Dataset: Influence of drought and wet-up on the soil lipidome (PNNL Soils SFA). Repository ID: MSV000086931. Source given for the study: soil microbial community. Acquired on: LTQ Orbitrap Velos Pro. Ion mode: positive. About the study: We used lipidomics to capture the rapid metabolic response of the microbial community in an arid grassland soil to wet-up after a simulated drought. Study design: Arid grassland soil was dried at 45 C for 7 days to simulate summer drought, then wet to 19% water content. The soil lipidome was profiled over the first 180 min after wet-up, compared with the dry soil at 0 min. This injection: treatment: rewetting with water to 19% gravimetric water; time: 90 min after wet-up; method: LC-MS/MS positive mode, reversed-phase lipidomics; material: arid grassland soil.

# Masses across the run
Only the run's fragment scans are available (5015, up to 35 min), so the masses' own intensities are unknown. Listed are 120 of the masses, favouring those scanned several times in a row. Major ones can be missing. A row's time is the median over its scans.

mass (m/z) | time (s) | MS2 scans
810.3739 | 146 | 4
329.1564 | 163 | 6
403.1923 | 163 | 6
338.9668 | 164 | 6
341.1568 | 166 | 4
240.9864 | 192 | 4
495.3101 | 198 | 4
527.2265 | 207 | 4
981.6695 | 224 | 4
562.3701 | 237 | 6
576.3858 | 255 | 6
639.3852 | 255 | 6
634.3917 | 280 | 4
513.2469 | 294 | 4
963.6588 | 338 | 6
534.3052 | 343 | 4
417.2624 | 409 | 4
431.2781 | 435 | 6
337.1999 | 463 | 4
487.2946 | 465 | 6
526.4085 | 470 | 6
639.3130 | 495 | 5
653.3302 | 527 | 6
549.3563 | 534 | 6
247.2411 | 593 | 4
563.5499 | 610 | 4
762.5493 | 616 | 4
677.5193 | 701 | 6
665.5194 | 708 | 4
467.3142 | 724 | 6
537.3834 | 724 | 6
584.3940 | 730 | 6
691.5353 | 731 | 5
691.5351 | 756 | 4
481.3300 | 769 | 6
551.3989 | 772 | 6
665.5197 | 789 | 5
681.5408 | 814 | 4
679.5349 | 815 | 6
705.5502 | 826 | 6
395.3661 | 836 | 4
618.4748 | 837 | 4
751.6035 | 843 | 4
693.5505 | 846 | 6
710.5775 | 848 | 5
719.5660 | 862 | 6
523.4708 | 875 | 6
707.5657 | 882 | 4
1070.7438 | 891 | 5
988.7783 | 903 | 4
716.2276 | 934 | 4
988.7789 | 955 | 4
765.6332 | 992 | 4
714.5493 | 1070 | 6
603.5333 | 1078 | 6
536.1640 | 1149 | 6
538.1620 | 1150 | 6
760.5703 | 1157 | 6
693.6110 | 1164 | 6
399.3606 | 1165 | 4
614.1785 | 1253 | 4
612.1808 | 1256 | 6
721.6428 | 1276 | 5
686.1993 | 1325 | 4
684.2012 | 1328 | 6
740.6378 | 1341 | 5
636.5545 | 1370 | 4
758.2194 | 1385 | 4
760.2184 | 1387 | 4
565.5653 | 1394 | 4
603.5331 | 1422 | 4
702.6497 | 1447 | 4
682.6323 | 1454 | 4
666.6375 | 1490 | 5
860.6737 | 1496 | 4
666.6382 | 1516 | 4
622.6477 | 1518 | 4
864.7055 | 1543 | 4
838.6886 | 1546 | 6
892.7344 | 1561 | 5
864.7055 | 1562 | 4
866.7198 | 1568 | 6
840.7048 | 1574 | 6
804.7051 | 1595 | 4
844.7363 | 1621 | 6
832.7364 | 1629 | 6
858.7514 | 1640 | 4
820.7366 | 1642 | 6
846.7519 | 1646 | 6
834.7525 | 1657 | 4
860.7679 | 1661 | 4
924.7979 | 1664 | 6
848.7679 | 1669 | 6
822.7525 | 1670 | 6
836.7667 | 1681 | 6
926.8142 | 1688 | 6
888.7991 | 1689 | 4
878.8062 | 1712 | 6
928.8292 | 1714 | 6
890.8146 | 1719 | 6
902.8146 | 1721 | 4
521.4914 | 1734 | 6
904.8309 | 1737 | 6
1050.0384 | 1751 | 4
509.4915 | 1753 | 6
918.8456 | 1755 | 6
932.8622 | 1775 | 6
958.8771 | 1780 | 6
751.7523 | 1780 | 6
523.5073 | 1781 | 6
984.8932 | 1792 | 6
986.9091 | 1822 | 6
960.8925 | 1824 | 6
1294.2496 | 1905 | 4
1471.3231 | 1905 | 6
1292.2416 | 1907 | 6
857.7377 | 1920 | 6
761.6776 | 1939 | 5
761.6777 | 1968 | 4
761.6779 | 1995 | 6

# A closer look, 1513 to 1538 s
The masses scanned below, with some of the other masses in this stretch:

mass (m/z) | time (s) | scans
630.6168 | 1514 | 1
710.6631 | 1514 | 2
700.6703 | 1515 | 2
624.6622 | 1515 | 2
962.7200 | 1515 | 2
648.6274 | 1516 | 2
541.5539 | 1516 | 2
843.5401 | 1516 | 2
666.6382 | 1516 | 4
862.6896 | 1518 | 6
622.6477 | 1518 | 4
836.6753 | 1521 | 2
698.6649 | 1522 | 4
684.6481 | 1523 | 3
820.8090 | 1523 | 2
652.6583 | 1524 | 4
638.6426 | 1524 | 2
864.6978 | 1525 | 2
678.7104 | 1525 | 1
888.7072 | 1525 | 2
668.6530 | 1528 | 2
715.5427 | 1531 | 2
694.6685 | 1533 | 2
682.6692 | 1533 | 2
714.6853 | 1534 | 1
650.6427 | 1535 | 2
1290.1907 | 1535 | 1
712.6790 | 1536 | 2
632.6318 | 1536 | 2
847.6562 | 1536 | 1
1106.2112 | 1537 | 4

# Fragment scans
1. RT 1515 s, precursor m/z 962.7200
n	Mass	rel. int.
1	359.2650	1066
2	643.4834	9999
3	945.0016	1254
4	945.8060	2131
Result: Tentative composition C63H96NO6+.
Fragment ions: 643.4834: C47H63O+

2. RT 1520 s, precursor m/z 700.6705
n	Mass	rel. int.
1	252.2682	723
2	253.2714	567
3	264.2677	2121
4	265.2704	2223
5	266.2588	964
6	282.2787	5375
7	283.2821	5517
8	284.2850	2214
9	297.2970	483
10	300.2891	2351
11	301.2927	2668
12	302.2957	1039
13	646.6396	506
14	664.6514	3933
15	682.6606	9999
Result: Tentative composition C43H88NO5+. The selected precursor is its M+2 isotope peak.

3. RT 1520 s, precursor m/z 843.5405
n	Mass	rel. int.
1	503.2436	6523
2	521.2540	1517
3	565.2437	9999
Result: Tentative composition C53H71N4O5+.
Fragment ions: 565.2437: C33H33N4O5+; 521.2540: C32H33N4O3+; 503.2436: C32H31N4O2+

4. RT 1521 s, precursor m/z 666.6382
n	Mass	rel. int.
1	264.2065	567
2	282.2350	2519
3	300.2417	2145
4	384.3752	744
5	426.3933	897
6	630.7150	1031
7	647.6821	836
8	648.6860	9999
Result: Tentative composition C42H84NO4+. A better scan would help confirm this. Some main peaks are unassigned, so the spectrum may be mixed.

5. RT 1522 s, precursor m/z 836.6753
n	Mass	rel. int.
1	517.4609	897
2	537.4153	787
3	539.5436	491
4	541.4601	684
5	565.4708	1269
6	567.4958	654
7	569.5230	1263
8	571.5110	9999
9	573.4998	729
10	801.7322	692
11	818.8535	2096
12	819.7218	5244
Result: Ion formula C53H90NO6+; adduct and structure open. A better scan would help confirm this.
Fragment ions: 573.4998: C41H65O+; 571.5110: C41H65N+•; 567.4958: C35H67O5+; 565.4708: C34H63NO5+•; 541.4601: C36H61O3+; 537.4153: C32H57O6+; 517.4609: C34H61O3+

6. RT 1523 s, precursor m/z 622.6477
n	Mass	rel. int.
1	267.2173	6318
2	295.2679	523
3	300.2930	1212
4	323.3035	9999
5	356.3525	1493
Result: Tentative composition C41H84NO2+. A better scan would help confirm this. Some main peaks are unassigned, so the spectrum may be mixed.

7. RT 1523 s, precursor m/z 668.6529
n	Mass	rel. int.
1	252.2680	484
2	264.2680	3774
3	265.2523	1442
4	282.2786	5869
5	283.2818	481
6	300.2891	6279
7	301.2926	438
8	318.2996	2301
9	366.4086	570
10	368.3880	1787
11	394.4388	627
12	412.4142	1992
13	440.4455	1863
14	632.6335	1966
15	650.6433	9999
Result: Probably Cer 42:0;O3, C42H85NO4, as [M+H]+.
Fragment ions: 650.6433: C42H84NO3+ loss of H2O; 632.6335: C42H82NO2+ loss of 2 H2O; 440.4455: C28H58NO2+; 412.4142: C26H54NO2+; 394.4388: C27H56N+; 368.3880: C24H50NO+; 366.4086: C25H52N+; 318.2996: C18H40NO3+; 300.2891: C18H38NO2+; 282.2786: C18H36NO+; 265.2523: C18H33O+; 264.2680: C18H34N+; 252.2680: C17H34N+

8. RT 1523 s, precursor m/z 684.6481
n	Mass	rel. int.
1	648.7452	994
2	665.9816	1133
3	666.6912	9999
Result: Ion formula C42H86NO5+; adduct and structure open. A better scan would help confirm this. Some main peaks are unassigned, so the spectrum may be mixed.

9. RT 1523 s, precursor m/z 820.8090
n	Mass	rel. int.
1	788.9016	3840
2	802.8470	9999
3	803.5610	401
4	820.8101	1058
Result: Ion formula C53H106NO4+; adduct and structure open. A better scan would help confirm this. Some main peaks are unassigned, so the spectrum may be mixed.

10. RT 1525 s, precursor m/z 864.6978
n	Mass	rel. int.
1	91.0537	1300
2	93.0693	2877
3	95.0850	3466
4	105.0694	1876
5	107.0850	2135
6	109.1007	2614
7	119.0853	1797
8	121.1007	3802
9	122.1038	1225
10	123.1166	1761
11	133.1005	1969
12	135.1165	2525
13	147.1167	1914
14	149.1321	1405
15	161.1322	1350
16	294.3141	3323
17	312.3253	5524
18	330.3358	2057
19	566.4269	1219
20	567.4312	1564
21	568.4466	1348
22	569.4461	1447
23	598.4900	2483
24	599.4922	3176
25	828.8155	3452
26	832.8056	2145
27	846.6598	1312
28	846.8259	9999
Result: Tentative composition C55H92NO6+. The selected precursor is its M+2 isotope peak.

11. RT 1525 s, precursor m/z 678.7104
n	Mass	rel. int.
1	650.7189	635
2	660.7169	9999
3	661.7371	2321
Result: Tentative composition C45H92NO2+. A better scan would help confirm this.

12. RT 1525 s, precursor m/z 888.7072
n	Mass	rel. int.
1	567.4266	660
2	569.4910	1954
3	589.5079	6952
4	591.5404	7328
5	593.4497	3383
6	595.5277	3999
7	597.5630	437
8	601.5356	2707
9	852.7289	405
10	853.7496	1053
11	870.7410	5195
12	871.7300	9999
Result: Ion formula C57H94NO6+; adduct and structure open. A better scan would help confirm this.

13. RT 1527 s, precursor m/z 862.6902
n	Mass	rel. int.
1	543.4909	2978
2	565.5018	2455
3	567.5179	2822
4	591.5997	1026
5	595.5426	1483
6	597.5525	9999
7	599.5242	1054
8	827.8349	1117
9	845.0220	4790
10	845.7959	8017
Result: Tentative composition C55H92NO6+.

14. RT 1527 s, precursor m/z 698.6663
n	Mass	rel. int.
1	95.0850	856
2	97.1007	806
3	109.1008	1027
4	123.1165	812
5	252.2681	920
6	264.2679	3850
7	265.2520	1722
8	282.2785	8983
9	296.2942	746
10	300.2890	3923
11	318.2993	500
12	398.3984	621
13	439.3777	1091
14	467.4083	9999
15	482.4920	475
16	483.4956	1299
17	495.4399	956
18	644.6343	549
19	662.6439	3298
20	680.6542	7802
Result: Ion formula C43H88NO5+; adduct and structure open.
Fragment ions: 680.6542: C43H86NO4+ loss of H2O; 662.6439: C43H84NO3+ loss of 2 H2O; 644.6343: C43H82NO2+ loss of 3 H2O; 482.4920: C31H64NO2+; 398.3984: C25H52NO2+; 318.2993: C18H40NO3+; 300.2890: C18H38NO2+; 296.2942: C19H38NO+; 282.2785: C18H36NO+; 265.2520: C18H33O+; 264.2679: C18H34N+; 252.2681: C17H34N+; 123.1165: C9H15+; 109.1008: C8H13+; 97.1007: C7H13+; 95.0850: C7H11+

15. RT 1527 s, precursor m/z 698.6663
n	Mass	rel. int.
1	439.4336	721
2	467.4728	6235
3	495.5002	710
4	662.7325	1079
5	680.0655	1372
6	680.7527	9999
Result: Ion formula C43H88NO5+; adduct and structure open. A better scan would help confirm this. Some main peaks are unassigned, so the spectrum may be mixed.

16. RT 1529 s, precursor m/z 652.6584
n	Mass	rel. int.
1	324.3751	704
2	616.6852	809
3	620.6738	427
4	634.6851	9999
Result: Ion formula C42H86NO3+; adduct and structure open. A better scan would help confirm this. Some main peaks are unassigned, so the spectrum may be mixed.

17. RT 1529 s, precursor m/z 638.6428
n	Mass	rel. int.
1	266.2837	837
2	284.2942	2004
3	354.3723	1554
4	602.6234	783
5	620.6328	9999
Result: Probably Cer 41:0;O2, C41H83NO3, as [M+H]+.
Fragment ions: 620.6328: C41H82NO2+ loss of H2O; 602.6234: C41H80NO+ loss of 2 H2O; 354.3723: C23H48NO+; 284.2942: C18H38NO+; 266.2837: C18H36N+

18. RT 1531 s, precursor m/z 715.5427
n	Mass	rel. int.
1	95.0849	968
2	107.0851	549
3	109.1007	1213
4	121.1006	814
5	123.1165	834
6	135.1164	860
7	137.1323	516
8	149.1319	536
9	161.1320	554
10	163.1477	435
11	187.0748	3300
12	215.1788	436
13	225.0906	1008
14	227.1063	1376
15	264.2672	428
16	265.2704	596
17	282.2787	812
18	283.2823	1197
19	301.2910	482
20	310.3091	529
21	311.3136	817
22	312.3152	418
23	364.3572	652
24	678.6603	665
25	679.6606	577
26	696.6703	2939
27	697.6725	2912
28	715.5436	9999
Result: Tentative composition C51H71O2+.
Fragment ions: 715.5436: precursor; 227.1063: C15H15O2+; 225.0906: C15H13O2+; 215.1788: C16H23+; 187.0748: C12H11O2+; 163.1477: C12H19+; 161.1320: C12H17+; 149.1319: C11H17+; 137.1323: C10H17+; 135.1164: C10H15+; 123.1165: C9H15+; 121.1006: C9H13+; 109.1007: C8H13+; 107.0851: C8H11+; 95.0849: C7H11+

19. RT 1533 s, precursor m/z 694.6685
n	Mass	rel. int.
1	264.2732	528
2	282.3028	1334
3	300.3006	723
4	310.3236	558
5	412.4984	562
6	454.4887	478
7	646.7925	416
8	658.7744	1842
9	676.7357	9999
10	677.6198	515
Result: Ion formula C44H88NO4+; adduct and structure open. A better scan would help confirm this. Some main peaks are unassigned, so the spectrum may be mixed.

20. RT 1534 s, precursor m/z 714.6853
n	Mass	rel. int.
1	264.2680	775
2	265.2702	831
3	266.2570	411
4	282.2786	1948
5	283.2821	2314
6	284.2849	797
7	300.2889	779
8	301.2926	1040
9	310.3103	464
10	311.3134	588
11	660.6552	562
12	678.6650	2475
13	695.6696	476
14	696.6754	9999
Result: Tentative composition C44H90NO5+. The selected precursor is its M+2 isotope peak.

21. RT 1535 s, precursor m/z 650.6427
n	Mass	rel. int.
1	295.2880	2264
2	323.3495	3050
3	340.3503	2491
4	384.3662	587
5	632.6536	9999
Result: Tentative composition C42H84NO3+. Some main peaks are unassigned, so the spectrum may be mixed.

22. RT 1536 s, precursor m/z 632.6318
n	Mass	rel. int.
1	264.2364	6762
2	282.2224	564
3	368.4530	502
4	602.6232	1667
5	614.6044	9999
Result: Reads as inorganic or metal-containing ion.

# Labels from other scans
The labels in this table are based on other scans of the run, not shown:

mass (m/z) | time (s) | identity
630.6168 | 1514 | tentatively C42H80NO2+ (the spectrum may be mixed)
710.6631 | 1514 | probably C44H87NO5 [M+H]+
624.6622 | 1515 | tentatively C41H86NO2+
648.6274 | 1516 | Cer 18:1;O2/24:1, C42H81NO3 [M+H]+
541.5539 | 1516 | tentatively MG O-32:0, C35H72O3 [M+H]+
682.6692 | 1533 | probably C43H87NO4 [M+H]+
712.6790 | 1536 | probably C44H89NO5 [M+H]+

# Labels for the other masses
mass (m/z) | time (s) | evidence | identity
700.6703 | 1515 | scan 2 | perhaps an isotope peak of C43H88NO5+
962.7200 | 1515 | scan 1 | tentatively C63H96NO6+
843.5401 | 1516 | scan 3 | tentatively C53H71N4O5+
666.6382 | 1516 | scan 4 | tentatively C42H84NO4+ (the spectrum may be mixed)
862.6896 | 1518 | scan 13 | tentatively C55H92NO6+
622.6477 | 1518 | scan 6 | tentatively C41H84NO2+ (the spectrum may be mixed)
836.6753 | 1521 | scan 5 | probably C53H90NO6+
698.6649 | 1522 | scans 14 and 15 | C43H88NO5+
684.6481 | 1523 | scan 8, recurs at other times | probably C42H86NO5+ (the spectrum may be mixed) (perhaps background, or a peak's tail)
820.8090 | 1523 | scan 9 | probably C53H106NO4+ (the spectrum may be mixed)
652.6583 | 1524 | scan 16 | probably C42H86NO3+ (the spectrum may be mixed)
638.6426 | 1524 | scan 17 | likely Cer 41:0;O2, C41H83NO3 [M+H]+
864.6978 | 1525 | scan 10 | perhaps an isotope peak of C55H92NO6+
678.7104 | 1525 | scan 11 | tentatively C45H92NO2+
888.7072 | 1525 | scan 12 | probably C57H94NO6+
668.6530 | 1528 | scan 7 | likely Cer 42:0;O3, C42H85NO4 [M+H]+
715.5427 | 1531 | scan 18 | tentatively C51H71O2+
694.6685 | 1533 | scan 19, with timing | probably [M+H-H2O]+ of the molecule that gives 712.6790 (C44H89NO5)
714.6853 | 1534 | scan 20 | perhaps an isotope peak of C44H90NO5+
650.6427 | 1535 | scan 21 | tentatively C42H84NO3+ (the spectrum may be mixed)
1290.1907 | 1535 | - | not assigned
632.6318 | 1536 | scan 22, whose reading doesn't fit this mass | not assigned
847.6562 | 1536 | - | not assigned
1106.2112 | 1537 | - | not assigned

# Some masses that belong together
- At 1536 s, 2 masses probably come from one molecule, C44H89NO5: 712.6790 [M+H]+ and 694.6685 [M+H-H2O]+.